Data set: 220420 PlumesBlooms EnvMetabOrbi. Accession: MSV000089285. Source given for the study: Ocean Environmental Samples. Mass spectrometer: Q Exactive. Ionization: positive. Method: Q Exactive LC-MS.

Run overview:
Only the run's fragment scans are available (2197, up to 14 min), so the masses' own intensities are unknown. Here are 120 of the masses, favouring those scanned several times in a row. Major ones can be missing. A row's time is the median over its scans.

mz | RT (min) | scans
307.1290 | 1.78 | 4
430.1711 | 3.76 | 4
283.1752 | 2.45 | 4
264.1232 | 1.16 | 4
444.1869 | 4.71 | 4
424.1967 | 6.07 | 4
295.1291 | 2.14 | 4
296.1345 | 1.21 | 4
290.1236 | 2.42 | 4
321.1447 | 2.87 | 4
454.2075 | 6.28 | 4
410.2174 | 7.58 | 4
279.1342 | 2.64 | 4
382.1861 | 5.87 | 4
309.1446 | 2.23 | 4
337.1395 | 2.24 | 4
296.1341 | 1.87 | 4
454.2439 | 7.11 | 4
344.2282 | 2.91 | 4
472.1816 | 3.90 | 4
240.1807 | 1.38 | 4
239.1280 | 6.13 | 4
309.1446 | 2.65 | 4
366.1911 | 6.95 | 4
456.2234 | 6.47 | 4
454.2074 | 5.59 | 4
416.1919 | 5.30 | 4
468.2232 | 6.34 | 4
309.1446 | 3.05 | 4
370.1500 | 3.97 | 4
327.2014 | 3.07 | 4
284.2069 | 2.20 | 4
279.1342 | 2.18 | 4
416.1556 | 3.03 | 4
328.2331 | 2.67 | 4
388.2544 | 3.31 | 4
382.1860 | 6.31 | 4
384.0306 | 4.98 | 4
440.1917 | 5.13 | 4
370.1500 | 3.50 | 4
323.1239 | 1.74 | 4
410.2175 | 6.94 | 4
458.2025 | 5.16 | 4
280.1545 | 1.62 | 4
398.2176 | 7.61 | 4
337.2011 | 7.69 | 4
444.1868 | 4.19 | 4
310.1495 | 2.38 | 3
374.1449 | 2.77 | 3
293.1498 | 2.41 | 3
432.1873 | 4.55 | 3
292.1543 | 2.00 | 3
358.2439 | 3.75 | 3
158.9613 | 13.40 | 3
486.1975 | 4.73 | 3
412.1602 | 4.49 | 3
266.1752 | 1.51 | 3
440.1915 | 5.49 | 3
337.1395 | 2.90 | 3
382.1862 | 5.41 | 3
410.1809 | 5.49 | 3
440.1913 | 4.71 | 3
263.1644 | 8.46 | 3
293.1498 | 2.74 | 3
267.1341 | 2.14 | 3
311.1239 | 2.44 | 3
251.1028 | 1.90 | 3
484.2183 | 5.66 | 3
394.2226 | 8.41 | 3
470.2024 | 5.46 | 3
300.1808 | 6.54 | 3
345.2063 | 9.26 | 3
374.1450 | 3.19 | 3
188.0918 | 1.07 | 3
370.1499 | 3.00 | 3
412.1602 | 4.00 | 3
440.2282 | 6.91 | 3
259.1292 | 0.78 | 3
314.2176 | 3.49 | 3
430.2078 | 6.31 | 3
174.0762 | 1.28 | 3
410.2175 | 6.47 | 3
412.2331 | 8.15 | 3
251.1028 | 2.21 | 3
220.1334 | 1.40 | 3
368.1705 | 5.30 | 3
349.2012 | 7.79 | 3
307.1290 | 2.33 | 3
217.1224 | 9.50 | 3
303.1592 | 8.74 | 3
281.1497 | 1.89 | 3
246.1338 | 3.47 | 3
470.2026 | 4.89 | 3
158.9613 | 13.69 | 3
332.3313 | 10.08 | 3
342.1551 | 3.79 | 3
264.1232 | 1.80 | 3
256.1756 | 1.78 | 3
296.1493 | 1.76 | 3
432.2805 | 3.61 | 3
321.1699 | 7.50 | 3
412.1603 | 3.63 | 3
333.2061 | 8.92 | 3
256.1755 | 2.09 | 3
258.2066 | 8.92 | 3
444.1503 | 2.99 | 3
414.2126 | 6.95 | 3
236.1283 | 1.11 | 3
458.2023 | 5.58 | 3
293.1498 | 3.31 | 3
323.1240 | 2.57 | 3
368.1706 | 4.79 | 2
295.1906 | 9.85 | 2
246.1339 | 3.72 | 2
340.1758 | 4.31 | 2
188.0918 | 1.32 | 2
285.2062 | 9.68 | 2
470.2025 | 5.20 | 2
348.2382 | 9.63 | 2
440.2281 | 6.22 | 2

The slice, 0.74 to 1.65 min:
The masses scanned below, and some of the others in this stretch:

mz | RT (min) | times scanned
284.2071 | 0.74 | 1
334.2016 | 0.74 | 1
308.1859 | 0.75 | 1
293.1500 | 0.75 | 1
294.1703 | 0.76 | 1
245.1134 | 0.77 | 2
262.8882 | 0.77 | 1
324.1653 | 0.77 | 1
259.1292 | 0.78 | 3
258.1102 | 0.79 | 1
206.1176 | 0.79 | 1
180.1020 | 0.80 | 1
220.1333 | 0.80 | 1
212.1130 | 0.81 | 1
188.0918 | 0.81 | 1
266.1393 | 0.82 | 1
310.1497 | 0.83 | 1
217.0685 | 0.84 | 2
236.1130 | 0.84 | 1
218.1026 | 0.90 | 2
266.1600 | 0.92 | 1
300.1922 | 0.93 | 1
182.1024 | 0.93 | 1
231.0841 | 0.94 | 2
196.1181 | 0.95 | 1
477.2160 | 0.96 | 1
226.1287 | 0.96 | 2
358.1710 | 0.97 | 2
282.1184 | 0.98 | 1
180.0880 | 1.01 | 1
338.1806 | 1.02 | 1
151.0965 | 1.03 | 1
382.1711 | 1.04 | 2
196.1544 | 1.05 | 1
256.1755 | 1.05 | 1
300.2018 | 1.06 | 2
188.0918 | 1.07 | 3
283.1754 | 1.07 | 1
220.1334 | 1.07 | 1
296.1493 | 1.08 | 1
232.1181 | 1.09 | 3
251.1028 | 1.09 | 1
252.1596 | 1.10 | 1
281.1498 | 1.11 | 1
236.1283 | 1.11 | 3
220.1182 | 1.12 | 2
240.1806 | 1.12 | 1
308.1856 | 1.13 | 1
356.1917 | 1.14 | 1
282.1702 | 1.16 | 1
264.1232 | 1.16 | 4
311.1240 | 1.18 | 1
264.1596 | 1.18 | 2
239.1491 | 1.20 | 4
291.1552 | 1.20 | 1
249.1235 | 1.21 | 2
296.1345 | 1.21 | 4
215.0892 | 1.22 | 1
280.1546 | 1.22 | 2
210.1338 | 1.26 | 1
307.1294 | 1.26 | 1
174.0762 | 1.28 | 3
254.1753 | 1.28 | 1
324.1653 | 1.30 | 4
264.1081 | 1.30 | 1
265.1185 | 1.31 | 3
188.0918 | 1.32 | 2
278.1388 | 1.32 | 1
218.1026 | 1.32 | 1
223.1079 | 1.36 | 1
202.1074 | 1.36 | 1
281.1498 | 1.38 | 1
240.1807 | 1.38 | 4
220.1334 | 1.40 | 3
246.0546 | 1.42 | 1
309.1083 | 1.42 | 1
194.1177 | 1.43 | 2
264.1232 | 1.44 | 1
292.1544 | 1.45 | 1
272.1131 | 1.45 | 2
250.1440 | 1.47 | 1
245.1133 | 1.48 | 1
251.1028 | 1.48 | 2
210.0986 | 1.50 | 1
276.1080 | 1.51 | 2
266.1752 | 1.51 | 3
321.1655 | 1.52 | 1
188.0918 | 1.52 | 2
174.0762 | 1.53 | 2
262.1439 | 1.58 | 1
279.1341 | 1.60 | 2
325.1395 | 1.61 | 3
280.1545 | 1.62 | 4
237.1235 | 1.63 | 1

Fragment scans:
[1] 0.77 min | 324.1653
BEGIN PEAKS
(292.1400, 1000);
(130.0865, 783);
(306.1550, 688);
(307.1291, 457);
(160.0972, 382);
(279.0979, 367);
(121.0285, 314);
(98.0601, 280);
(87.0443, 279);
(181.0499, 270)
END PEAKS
Likely formula C13H25NO8 ([M+H]+, ion C13H26NO8+).
Fragment ions: 306.1550 = C13H24NO7+; 292.1400 = C12H22NO7+; 160.0972 = C7H14NO3+; 130.0865 = C6H12NO2+; 121.0285 = C7H5O2+; 98.0601 = C5H8NO+; 87.0443 = C4H7O2+

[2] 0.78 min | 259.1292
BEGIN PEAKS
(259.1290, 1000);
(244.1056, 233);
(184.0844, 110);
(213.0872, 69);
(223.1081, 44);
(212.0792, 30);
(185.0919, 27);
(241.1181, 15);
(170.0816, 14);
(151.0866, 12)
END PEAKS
Likely formula C11H18N2O5 ([M+H]+, ion C11H19N2O5+).
Fragment ions: 259.1290 = precursor; 244.1056 = C10H16N2O5+•; 241.1181 = C11H17N2O4+; 223.1081 = C11H15N2O3+; 213.0872 = C9H13N2O4+; 212.0792 = C9H12N2O4+•; 185.0919 = C8H13N2O3+; 184.0844 = C8H12N2O3+•; 170.0816 = C8H12NO3+; 151.0866 = C8H11N2O+
Ranked candidates for C11H18N2O5 [M+H]+: aplysiapalythine C, CN=C1CC(O)(CO)CC(NCC(=O)O)=C1OC 29%; COC1=C(NC=C(O)CO)CC(O)(CO)CC1=N (in silico) 6%; not listed 65%

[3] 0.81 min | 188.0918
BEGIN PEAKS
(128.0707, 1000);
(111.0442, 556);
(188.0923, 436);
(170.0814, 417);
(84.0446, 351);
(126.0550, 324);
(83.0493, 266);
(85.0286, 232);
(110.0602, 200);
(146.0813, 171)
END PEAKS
Ion formula C8H14NO4+; adduct and structure open.
Fragment ions: 188.0923 = precursor; 170.0814 = C8H12NO3+; 146.0813 = C6H12NO3+; 128.0707 = C6H10NO2+; 126.0550 = C6H8NO2+; 111.0442 = C6H7O2+; 110.0602 = C6H8NO+; 85.0286 = C4H5O2+; 84.0446 = C4H6NO+; 83.0493 = C5H7O+

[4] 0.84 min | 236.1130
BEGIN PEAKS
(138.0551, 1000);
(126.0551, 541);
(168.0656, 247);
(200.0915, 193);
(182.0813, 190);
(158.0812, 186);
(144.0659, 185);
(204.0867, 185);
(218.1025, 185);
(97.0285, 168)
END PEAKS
Likely Methyl 2-acetamido-2-deoxy-glucopyranoside, COC1OC(CO)C(O)C(O)C1NC(C)=O or a close isomer (C9H17NO6, [M+H]+). Likely class: Organooxygen compounds.
Fragment ions: 218.1025 = C9H16NO5+; 204.0867 = C8H14NO5+; 200.0915 = C9H14NO4+; 182.0813 = C9H12NO3+; 168.0656 = C8H10NO3+; 158.0812 = C7H12NO3+; 144.0659 = C6H10NO3+; 138.0551 = C7H8NO2+; 126.0551 = C6H8NO2+; 97.0285 = C5H5O2+

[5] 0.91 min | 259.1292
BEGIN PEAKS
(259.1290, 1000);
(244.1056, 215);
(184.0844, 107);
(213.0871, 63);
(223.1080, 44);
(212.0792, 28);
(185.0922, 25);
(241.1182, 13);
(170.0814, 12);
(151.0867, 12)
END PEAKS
Likely formula C11H18N2O5 ([M+H]+, ion C11H19N2O5+).
Fragment ions: 259.1290 = precursor; 244.1056 = C10H16N2O5+•; 241.1182 = C11H17N2O4+; 223.1080 = C11H15N2O3+; 213.0871 = C9H13N2O4+; 212.0792 = C9H12N2O4+•; 185.0922 = C8H13N2O3+; 184.0844 = C8H12N2O3+•; 170.0814 = C8H12NO3+; 151.0867 = C8H11N2O+
Ranked candidates for C11H18N2O5 [M+H]+: aplysiapalythine C, CN=C1CC(O)(CO)CC(NCC(=O)O)=C1OC 29%; COC1=C(NC=C(O)CO)CC(O)(CO)CC1=N (in silico) 6%; not listed 65%

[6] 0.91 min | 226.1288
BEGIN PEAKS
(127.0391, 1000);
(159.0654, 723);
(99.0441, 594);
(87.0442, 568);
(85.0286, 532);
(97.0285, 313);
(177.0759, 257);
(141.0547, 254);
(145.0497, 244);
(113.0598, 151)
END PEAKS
Likely formula C8H16O6 ([M+NH4]+, ion C8H20NO6+). Likely class: Organooxygen compounds.
Fragment ions: 177.0759 = C7H13O5+; 159.0654 = C7H11O4+; 145.0497 = C6H9O4+; 141.0547 = C7H9O3+; 127.0391 = C6H7O3+; 113.0598 = C6H9O2+; 99.0441 = C5H7O2+; 97.0285 = C5H5O2+; 87.0442 = C4H7O2+; 85.0286 = C4H5O2+

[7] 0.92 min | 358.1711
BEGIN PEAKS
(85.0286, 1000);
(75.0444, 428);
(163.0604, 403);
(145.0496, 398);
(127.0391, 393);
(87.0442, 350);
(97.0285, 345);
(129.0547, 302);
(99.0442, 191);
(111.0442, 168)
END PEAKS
Likely formula C13H24O10 ([M+NH4]+, ion C13H28NO10+).
Fragment ions: 163.0604 = C6H11O5+; 145.0496 = C6H9O4+; 129.0547 = C6H9O3+; 127.0391 = C6H7O3+; 111.0442 = C6H7O2+; 99.0442 = C5H7O2+; 97.0285 = C5H5O2+; 87.0442 = C4H7O2+; 85.0286 = C4H5O2+; 75.0444 = C3H7O2+

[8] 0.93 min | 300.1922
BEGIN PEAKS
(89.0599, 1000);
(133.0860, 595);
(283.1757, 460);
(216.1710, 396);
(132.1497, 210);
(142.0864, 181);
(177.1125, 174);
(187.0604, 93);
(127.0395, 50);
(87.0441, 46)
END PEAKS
By mass alone: 142.0864 C7H12NO2+, 133.0860 C6H13O3+, 132.1497 C6H18N3+, 127.0395 C6H7O3+, 89.0599 C4H9O2+. Commonly read as 133.0860 (polyethylene glycol unit), 89.0599 (polyethylene glycol unit), though other structures fit.

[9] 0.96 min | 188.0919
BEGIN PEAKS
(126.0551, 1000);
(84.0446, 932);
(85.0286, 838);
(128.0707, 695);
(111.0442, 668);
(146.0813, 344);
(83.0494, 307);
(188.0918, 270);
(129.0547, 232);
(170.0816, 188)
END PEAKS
Ion formula C8H14NO4+; adduct and structure open.
Fragment ions: 188.0918 = precursor; 170.0816 = C8H12NO3+; 146.0813 = C6H12NO3+; 129.0547 = C6H9O3+; 128.0707 = C6H10NO2+; 126.0551 = C6H8NO2+; 111.0442 = C6H7O2+; 85.0286 = C4H5O2+; 84.0446 = C4H6NO+; 83.0494 = C5H7O+

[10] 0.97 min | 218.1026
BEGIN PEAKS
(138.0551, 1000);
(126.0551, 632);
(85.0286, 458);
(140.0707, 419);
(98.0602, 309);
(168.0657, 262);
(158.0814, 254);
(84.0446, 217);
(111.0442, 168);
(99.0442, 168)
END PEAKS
Comes out with scan 4, and the two masses fit one molecule, C9H17NO6, as [M+H]+ there and [M+H-H2O]+ here. That would make the ion C9H16NO5+.
Fragment ions: 168.0657 = C8H10NO3+; 158.0814 = C7H12NO3+; 140.0707 = C7H10NO2+; 138.0551 = C7H8NO2+; 126.0551 = C6H8NO2+; 111.0442 = C6H7O2+; 99.0442 = C5H7O2+; 98.0602 = C5H8NO+; 85.0286 = C4H5O2+; 84.0446 = C4H6NO+

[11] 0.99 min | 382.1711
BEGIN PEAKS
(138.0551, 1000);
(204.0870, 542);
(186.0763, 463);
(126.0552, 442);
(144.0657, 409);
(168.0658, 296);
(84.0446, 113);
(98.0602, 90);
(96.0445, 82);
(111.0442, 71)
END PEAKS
Likely formula C15H27NO10 ([M+H]+, ion C15H28NO10+).
Fragment ions: 204.0870 = C8H14NO5+; 186.0763 = C8H12NO4+; 168.0658 = C8H10NO3+; 144.0657 = C6H10NO3+; 138.0551 = C7H8NO2+; 126.0552 = C6H8NO2+; 111.0442 = C6H7O2+; 98.0602 = C5H8NO+; 96.0445 = C5H6NO+; 84.0446 = C4H6NO+

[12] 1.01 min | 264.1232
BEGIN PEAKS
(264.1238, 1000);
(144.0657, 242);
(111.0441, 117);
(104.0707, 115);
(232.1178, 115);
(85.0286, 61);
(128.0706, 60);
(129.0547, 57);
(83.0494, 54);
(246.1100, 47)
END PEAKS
Ion formula C14H18NO4+; adduct and structure open.
Fragment ions: 264.1238 = precursor; 144.0657 = C6H10NO3+; 129.0547 = C6H9O3+; 128.0706 = C6H10NO2+; 111.0441 = C6H7O2+; 104.0707 = C4H10NO2+; 85.0286 = C4H5O2+; 83.0494 = C5H7O+

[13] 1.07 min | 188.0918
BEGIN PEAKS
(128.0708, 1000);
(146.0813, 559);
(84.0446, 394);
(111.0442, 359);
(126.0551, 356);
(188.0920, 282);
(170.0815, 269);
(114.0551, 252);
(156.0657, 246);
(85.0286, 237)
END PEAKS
Ion formula C8H14NO4+; adduct and structure open. Likely class: Organooxygen compounds. Possibly formed in the source.
Fragment ions: 188.0920 = precursor; 170.0815 = C8H12NO3+; 156.0657 = C7H10NO3+; 146.0813 = C6H12NO3+; 128.0708 = C6H10NO2+; 126.0551 = C6H8NO2+; 114.0551 = C5H8NO2+; 111.0442 = C6H7O2+; 85.0286 = C4H5O2+; 84.0446 = C4H6NO+

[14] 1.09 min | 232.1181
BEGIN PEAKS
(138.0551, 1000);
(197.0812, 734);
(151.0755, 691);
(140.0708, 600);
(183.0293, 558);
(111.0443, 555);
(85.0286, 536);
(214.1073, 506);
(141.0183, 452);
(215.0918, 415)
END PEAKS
Ion formula C10H18NO5+; adduct and structure open.
Fragment ions: 215.0918 = C10H15O5+; 214.1073 = C10H16NO4+; 197.0812 = C10H13O4+; 151.0755 = C9H11O2+; 140.0708 = C7H10NO2+; 138.0551 = C7H8NO2+; 111.0443 = C6H7O2+; 85.0286 = C4H5O2+

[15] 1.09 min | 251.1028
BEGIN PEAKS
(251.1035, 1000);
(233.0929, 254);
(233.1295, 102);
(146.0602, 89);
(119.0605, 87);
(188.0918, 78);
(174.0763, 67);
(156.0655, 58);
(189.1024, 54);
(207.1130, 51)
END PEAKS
Ion formula C12H15N2O4+; adduct and structure open.
Fragment ions: 251.1035 = precursor; 233.0929 = C12H13N2O3+; 207.1130 = C11H15N2O2+; 189.1024 = C11H13N2O+; 174.0763 = C7H12NO4+; 156.0655 = C7H10NO3+; 146.0602 = C9H8NO+; 119.0605 = C7H7N2+

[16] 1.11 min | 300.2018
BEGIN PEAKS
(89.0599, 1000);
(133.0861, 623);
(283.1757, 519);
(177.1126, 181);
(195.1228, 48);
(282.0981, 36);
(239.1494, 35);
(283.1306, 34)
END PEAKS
Best structure, with high confidence: Hexaethylene glycol, OCCOCCOCCOCCOCCOCCO (C12H26O7, [M+NH4]+).
Fragment ions: 283.1757 = C12H27O7+; 195.1228 = C8H19O5+; 133.0861 = C6H13O3+; 89.0599 = C4H9O2+
Ranked candidates for C12H26O7 [M+NH4]+: Hexaethylene glycol, OCCOCCOCCOCCOCCOCCO 94%; not listed 6%

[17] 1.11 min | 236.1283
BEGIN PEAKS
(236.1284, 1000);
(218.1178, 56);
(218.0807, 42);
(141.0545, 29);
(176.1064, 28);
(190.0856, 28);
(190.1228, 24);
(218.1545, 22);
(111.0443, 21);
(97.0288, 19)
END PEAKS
Ion formula C13H18NO3+; adduct and structure open.
Fragment ions: 236.1284 = precursor; 218.1178 = C13H16NO2+; 190.1228 = C12H16NO+; 190.0856 = C11H12NO2+; 176.1064 = C11H14NO+; 141.0545 = C7H9O3+; 111.0443 = C6H7O2+; 97.0288 = C5H5O2+

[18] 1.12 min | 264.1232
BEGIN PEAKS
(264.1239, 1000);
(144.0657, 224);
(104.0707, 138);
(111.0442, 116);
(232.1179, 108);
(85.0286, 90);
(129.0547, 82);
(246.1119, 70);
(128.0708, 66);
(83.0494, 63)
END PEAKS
Ion formula C14H18NO4+; adduct and structure open.
Fragment ions: 264.1239 = precursor; 246.1119 = C14H16NO3+; 144.0657 = C6H10NO3+; 129.0547 = C6H9O3+; 128.0708 = C6H10NO2+; 111.0442 = C6H7O2+; 104.0707 = C4H10NO2+; 85.0286 = C4H5O2+; 83.0494 = C5H7O+

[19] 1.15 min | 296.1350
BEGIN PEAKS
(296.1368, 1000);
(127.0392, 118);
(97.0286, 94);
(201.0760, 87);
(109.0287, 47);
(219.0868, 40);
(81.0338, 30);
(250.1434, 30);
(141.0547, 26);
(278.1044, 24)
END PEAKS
By mass alone: 81.0338 C5H5O+.

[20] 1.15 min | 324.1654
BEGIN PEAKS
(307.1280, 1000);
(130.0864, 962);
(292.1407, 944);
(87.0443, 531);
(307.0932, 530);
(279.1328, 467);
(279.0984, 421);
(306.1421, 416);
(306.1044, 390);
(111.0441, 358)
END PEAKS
Tentative composition C13H26NO8+.

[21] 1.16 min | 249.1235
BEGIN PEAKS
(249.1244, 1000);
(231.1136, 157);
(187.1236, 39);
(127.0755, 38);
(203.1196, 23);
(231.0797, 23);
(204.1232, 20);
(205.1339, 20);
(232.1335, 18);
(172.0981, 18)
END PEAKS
Ion formula C13H17N2O3+; adduct and structure open.
Fragment ions: 249.1244 = precursor; 231.1136 = C13H15N2O2+; 205.1339 = C12H17N2O+; 187.1236 = C12H15N2+; 127.0755 = C7H11O2+

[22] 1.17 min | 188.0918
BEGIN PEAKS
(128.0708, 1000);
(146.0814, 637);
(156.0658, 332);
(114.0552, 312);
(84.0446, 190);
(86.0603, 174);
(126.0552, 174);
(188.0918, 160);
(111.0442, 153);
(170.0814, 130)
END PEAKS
Ion formula C8H14NO4+; adduct and structure open. Likely class: Organooxygen compounds. Possibly formed in the source.
Fragment ions: 188.0918 = precursor; 170.0814 = C8H12NO3+; 156.0658 = C7H10NO3+; 146.0814 = C6H12NO3+; 128.0708 = C6H10NO2+; 126.0552 = C6H8NO2+; 114.0552 = C5H8NO2+; 111.0442 = C6H7O2+; 86.0603 = C4H8NO+; 84.0446 = C4H6NO+

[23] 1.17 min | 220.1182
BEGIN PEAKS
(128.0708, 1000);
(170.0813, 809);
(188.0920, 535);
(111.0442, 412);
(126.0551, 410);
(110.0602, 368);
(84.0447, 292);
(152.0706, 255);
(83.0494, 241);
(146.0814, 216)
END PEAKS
Likely formula C9H17NO5 ([M+H]+, ion C9H18NO5+).
Fragment ions: 188.0920 = C8H14NO4+; 170.0813 = C8H12NO3+; 152.0706 = C8H10NO2+; 146.0814 = C6H12NO3+; 128.0708 = C6H10NO2+; 126.0551 = C6H8NO2+; 111.0442 = C6H7O2+; 110.0602 = C6H8NO+; 84.0447 = C4H6NO+; 83.0494 = C5H7O+

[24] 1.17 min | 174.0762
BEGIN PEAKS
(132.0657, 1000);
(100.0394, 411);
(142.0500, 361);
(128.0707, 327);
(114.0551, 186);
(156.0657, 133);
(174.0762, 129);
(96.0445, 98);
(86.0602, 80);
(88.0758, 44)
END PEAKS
Likely formula C7H11NO4 ([M+H]+, ion C7H12NO4+).
Fragment ions: 174.0762 = precursor; 156.0657 = C7H10NO3+; 142.0500 = C6H8NO3+; 132.0657 = C5H10NO3+; 128.0707 = C6H10NO2+; 114.0551 = C5H8NO2+; 100.0394 = C4H6NO2+; 96.0445 = C5H6NO+; 88.0758 = C4H10NO+; 86.0602 = C4H8NO+

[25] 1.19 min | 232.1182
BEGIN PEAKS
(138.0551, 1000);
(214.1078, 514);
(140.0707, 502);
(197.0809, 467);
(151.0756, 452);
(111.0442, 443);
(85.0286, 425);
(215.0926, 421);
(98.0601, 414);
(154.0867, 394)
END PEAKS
Ion formula C10H18NO5+; adduct and structure open.
Fragment ions: 214.1078 = C10H16NO4+; 197.0809 = C10H13O4+; 154.0867 = C8H12NO2+; 151.0756 = C9H11O2+; 140.0707 = C7H10NO2+; 138.0551 = C7H8NO2+; 111.0442 = C6H7O2+; 98.0601 = C5H8NO+; 85.0286 = C4H5O2+

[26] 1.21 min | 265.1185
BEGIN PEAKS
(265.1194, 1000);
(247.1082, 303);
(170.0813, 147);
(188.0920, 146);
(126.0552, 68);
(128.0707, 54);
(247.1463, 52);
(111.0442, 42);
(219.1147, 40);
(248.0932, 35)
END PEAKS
Ion formula C13H17N2O4+; adduct and structure open.
Fragment ions: 265.1194 = precursor; 247.1082 = C13H15N2O3+; 188.0920 = C8H14NO4+; 170.0813 = C8H12NO3+; 128.0707 = C6H10NO2+; 126.0552 = C6H8NO2+; 111.0442 = C6H7O2+

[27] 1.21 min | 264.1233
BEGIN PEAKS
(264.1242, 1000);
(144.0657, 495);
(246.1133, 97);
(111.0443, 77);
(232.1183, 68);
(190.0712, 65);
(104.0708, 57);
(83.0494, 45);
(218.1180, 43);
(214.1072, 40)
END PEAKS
Ion formula C14H18NO4+; adduct and structure open.
Fragment ions: 264.1242 = precursor; 246.1133 = C14H16NO3+; 218.1180 = C13H16NO2+; 214.1072 = C10H16NO4+; 144.0657 = C6H10NO3+; 111.0443 = C6H7O2+; 104.0708 = C4H10NO2+; 83.0494 = C5H7O+

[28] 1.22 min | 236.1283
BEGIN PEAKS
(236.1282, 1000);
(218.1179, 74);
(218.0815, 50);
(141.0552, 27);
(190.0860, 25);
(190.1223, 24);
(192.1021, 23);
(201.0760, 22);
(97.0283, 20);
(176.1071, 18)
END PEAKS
Likely formula C13H17NO3 ([M+H]+, ion C13H18NO3+).
Fragment ions: 236.1282 = precursor; 218.1179 = C13H16NO2+; 192.1021 = C11H14NO2+; 190.1223 = C12H16NO+; 190.0860 = C11H12NO2+; 176.1071 = C11H14NO+; 141.0552 = C7H9O3+; 97.0283 = C5H5O2+

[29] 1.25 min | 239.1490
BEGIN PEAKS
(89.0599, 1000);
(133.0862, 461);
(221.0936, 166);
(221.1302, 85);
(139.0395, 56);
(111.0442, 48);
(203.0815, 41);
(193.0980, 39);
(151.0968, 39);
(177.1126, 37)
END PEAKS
Likely pentaethylene glycol, OCCOCCOCCOCCOCCO (C10H22O6, [M+H]+). Likely class: Organooxygen compounds.
Fragment ions: 133.0862 = C6H13O3+; 111.0442 = C6H7O2+; 89.0599 = C4H9O2+
Ranked candidates for C10H22O6 [M+H]+: pentaethylene glycol, OCCOCCOCCOCCOCCO 76%; not listed 24%

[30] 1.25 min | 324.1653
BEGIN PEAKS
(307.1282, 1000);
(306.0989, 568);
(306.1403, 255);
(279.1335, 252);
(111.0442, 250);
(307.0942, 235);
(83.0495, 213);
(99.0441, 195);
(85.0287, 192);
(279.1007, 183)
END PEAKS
Ion formula C13H26NO8+; adduct and structure open. A better scan would help confirm this.

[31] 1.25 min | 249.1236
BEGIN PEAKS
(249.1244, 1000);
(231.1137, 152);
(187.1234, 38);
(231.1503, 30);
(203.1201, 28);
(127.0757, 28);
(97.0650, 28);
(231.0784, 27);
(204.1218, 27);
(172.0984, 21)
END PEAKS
Tentative composition C13H17N2O3+.
Fragment ions: 249.1244 = precursor; 231.1137 = C13H15N2O2+; 187.1234 = C12H15N2+; 127.0757 = C7H11O2+; 97.0650 = C6H9O+

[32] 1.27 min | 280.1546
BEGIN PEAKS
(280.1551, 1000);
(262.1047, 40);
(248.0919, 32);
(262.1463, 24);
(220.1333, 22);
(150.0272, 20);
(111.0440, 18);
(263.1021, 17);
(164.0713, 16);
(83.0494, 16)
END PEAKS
Tentative composition C15H22NO4+.
Fragment ions: 280.1551 = precursor; 220.1333 = C13H18NO2+; 164.0713 = C9H10NO2+; 111.0440 = C6H7O2+; 83.0494 = C5H7O+

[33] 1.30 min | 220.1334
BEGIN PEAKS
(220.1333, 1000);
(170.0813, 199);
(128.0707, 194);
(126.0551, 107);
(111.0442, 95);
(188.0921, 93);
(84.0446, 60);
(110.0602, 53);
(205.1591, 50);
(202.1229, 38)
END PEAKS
Likely formula C13H17NO2 ([M+H]+, ion C13H18NO2+).
Fragment ions: 220.1333 = precursor; 202.1229 = C13H16NO+; 128.0707 = C6H10NO2+; 126.0551 = C6H8NO2+; 111.0442 = C6H7O2+; 110.0602 = C6H8NO+; 84.0446 = C4H6NO+

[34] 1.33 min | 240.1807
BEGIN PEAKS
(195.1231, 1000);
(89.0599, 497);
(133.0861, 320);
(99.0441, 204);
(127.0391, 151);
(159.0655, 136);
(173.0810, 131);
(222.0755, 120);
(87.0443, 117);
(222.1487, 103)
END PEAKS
Likely formula C10H22O5 ([M+NH4]+, ion C10H26NO5+).
Fragment ions: 195.1231 = C8H19O5+; 99.0441 = C5H7O2+; 89.0599 = C4H9O2+; 87.0443 = C4H7O2+
Ranked candidates for C10H22O5 [M+NH4]+: 3,6,9,12-Tetraoxatetradecan-1-ol, CCOCCOCCOCCOCCO 43%; not listed 57%

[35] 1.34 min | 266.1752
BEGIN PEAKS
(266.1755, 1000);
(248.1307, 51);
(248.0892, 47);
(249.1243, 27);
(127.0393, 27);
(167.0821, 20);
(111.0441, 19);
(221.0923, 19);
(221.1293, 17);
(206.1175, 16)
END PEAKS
Tentative composition C15H24NO3+.

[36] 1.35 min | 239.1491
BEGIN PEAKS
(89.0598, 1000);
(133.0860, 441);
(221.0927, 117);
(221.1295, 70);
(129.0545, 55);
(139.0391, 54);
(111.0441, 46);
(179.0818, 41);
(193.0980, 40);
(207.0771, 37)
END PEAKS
Likely pentaethylene glycol, OCCOCCOCCOCCOCCO (C10H22O6, [M+H]+). Likely class: Organooxygen compounds.
Fragment ions: 133.0860 = C6H13O3+; 129.0545 = C6H9O3+; 111.0441 = C6H7O2+; 89.0598 = C4H9O2+
Ranked candidates for C10H22O6 [M+H]+: pentaethylene glycol, OCCOCCOCCOCCOCCO 77%; not listed 23%

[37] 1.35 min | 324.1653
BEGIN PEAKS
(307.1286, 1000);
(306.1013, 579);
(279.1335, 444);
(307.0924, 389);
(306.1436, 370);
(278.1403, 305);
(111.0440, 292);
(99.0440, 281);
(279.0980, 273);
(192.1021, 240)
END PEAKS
Ion formula C13H26NO8+; adduct and structure open. A better scan would help confirm this.

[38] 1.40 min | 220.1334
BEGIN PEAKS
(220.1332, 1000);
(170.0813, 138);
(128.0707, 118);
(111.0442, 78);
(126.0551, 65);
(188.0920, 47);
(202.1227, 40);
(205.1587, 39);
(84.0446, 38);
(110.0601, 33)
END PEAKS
Likely formula C13H17NO2 ([M+H]+, ion C13H18NO2+).
Fragment ions: 220.1332 = precursor; 202.1227 = C13H16NO+; 128.0707 = C6H10NO2+; 126.0551 = C6H8NO2+; 111.0442 = C6H7O2+; 110.0601 = C6H8NO+; 84.0446 = C4H6NO+

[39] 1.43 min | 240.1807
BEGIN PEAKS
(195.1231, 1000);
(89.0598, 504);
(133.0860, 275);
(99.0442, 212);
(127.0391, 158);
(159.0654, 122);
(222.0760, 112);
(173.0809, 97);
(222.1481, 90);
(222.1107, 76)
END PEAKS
Likely formula C10H22O5 ([M+NH4]+, ion C10H26NO5+). Likely class: Organooxygen compounds.
Fragment ions: 195.1231 = C8H19O5+; 99.0442 = C5H7O2+; 89.0598 = C4H9O2+
Ranked candidates for C10H22O5 [M+NH4]+: 3,6,9,12-Tetraoxatetradecan-1-ol, CCOCCOCCOCCOCCO 43%; not listed 57%

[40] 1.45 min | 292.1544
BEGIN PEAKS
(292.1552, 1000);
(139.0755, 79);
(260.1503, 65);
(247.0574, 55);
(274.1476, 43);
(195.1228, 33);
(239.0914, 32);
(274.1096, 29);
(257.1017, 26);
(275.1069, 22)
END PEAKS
Tentative composition C16H22NO4+.
Fragment ions: 292.1552 = precursor; 139.0755 = C8H11O2+

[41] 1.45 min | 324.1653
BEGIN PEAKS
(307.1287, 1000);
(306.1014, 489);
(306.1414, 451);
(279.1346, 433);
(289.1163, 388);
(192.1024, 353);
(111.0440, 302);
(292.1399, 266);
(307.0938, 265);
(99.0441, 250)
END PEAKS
Tentative composition C13H26NO8+. This spectrum alone may not be enough to confirm it.

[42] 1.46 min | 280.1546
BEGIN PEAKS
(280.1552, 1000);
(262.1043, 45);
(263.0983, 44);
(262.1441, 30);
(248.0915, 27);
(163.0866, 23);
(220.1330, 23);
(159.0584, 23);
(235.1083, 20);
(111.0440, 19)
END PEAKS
Tentative composition C15H22NO4+.
Fragment ions: 280.1552 = precursor; 262.1441 = C15H20NO3+; 220.1330 = C13H18NO2+; 111.0440 = C6H7O2+

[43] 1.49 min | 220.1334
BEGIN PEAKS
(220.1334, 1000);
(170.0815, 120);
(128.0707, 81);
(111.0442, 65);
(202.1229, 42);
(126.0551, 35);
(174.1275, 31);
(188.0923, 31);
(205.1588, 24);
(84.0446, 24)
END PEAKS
Likely formula C13H17NO2 ([M+H]+, ion C13H18NO2+).
Fragment ions: 220.1334 = precursor; 202.1229 = C13H16NO+; 174.1275 = C12H16N+; 128.0707 = C6H10NO2+; 126.0551 = C6H8NO2+; 111.0442 = C6H7O2+; 84.0446 = C4H6NO+

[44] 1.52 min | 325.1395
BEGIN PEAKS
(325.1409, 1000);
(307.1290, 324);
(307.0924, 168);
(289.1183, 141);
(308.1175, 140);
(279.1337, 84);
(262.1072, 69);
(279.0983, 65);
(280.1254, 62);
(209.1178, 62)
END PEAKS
Likely formula C15H20N2O6 ([M+H]+, ion C15H21N2O6+).
Fragment ions: 325.1409 = precursor; 307.1290 = C15H19N2O5+; 289.1183 = C15H17N2O4+; 279.1337 = C14H19N2O4+; 279.0983 = C13H15N2O5+; 262.1072 = C14H16NO4+; 209.1178 = C12H17O3+

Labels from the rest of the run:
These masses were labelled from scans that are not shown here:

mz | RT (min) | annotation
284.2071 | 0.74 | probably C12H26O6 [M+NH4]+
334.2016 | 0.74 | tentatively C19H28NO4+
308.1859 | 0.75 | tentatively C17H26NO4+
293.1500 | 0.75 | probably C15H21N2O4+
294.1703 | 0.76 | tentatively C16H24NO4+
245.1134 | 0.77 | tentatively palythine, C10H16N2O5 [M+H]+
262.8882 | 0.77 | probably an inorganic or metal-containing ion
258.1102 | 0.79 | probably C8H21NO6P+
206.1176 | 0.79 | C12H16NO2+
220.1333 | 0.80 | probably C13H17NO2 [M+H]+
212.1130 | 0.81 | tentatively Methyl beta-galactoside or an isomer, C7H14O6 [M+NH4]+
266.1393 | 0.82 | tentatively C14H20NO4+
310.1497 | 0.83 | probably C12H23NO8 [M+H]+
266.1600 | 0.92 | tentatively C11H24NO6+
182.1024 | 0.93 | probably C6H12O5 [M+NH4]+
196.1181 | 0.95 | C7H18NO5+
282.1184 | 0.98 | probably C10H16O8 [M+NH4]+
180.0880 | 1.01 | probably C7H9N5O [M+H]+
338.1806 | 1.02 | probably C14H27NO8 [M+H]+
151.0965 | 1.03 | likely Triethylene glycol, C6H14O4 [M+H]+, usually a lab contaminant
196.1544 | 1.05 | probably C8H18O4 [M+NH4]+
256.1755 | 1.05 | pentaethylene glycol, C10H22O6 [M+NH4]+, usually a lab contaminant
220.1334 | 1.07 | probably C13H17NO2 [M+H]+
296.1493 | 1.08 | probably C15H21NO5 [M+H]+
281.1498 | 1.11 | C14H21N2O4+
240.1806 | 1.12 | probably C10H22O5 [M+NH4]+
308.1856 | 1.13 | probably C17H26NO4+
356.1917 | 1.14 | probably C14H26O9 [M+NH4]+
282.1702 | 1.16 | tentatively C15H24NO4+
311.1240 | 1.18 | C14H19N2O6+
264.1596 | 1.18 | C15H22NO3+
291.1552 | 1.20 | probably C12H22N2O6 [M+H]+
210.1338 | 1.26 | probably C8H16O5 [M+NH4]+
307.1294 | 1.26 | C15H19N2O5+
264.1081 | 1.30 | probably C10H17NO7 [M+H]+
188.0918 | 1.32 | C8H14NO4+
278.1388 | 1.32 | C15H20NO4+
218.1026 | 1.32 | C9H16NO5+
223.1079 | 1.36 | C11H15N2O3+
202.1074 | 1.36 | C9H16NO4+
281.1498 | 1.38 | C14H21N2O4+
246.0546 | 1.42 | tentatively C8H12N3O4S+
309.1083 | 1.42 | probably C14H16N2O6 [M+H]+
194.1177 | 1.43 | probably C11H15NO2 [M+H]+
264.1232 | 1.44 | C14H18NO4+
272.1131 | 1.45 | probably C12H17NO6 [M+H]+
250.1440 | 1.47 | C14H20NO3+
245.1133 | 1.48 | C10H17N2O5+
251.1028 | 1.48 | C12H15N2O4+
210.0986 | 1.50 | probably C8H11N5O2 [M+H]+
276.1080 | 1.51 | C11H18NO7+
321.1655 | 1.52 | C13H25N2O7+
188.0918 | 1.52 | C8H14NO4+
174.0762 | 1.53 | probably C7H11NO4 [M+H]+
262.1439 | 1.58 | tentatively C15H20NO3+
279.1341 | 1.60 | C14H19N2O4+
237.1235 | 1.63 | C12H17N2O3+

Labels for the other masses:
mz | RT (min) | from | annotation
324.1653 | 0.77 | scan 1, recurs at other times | probably C13H25NO8 [M+H]+ (perhaps background, or a peak's tail)
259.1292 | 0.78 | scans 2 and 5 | probably C11H18N2O5 [M+H]+
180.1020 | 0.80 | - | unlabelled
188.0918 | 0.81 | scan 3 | C8H14NO4+
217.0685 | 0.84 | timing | probably [M+Na]+ of the molecule that gives 212.1130 (tentatively Methyl beta-galactoside or an isomer)
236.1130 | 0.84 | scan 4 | likely Methyl 2-acetamido-2-deoxy-glucopyranoside or an isomer, C9H17NO6 [M+H]+
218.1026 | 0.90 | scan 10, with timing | probably [M+H-H2O]+ of the molecule that gives 236.1130 (likely Methyl 2-acetamido-2-deoxy-glucopyranoside or an isomer)
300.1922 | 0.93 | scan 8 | unlabelled
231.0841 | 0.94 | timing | probably [M+Na]+ of the molecule that gives 226.1287 (C8H16O6)
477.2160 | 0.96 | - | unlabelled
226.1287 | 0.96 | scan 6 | probably C8H16O6 [M+NH4]+
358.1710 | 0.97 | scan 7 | probably C13H24O10 [M+NH4]+
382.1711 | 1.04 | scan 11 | probably C15H27NO10 [M+H]+
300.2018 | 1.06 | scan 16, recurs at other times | Hexaethylene glycol, C12H26O7 [M+NH4]+, usually a lab contaminant (perhaps background, or a peak's tail)
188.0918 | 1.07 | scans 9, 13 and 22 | C8H14NO4+
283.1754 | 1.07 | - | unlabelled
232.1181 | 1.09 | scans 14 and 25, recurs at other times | C10H18NO5+ (perhaps background, or a peak's tail)
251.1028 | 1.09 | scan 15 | C12H15N2O4+
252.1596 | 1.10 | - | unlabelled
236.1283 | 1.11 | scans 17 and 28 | probably C13H17NO3 [M+H]+
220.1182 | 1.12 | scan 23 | probably C9H17NO5 [M+H]+
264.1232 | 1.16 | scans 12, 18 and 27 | C14H18NO4+
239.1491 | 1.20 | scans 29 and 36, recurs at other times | likely pentaethylene glycol, C10H22O6 [M+H]+, usually a lab contaminant (perhaps background, or a peak's tail)
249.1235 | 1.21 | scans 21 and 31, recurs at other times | C13H17N2O3+ (perhaps background, or a peak's tail)
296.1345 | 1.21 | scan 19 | unlabelled
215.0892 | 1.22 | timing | probably [M+Na]+ of the molecule that gives 210.1338 (C8H16O5)
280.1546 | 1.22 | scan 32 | tentatively C15H22NO4+
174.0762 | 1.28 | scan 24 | probably C7H11NO4 [M+H]+
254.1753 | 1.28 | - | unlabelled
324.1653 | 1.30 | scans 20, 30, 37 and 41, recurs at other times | tentatively C13H26NO8+ (perhaps background, or a peak's tail)
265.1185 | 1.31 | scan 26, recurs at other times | C13H17N2O4+ (perhaps background, or a peak's tail)
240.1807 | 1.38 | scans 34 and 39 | probably C10H22O5 [M+NH4]+
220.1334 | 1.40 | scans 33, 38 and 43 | probably C13H17NO2 [M+H]+
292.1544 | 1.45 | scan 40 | tentatively C16H22NO4+
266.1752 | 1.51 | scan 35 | tentatively C15H24NO3+
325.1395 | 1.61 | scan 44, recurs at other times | probably C15H20N2O6 [M+H]+ (perhaps background, or a peak's tail)
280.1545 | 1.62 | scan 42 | tentatively C15H22NO4+

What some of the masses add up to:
- At 0.81 min, 2 masses probably come from one molecule, tentatively Methyl beta-galactoside or an isomer (C7H14O6): 212.1130 [M+NH4]+ and 217.0685 [M+Na]+.
- At 0.84 min, 2 masses probably come from one molecule, likely Methyl 2-acetamido-2-deoxy-glucopyranoside or an isomer (C9H17NO6): 236.1130 [M+H]+ and 218.1026 [M+H-H2O]+.
- At 0.96 min, 2 masses probably come from one molecule, C8H16O6: 226.1287 [M+NH4]+ and 231.0841 [M+Na]+.
- At 1.26 min, 2 masses probably come from one molecule, C8H16O5: 210.1338 [M+NH4]+ and 215.0892 [M+Na]+.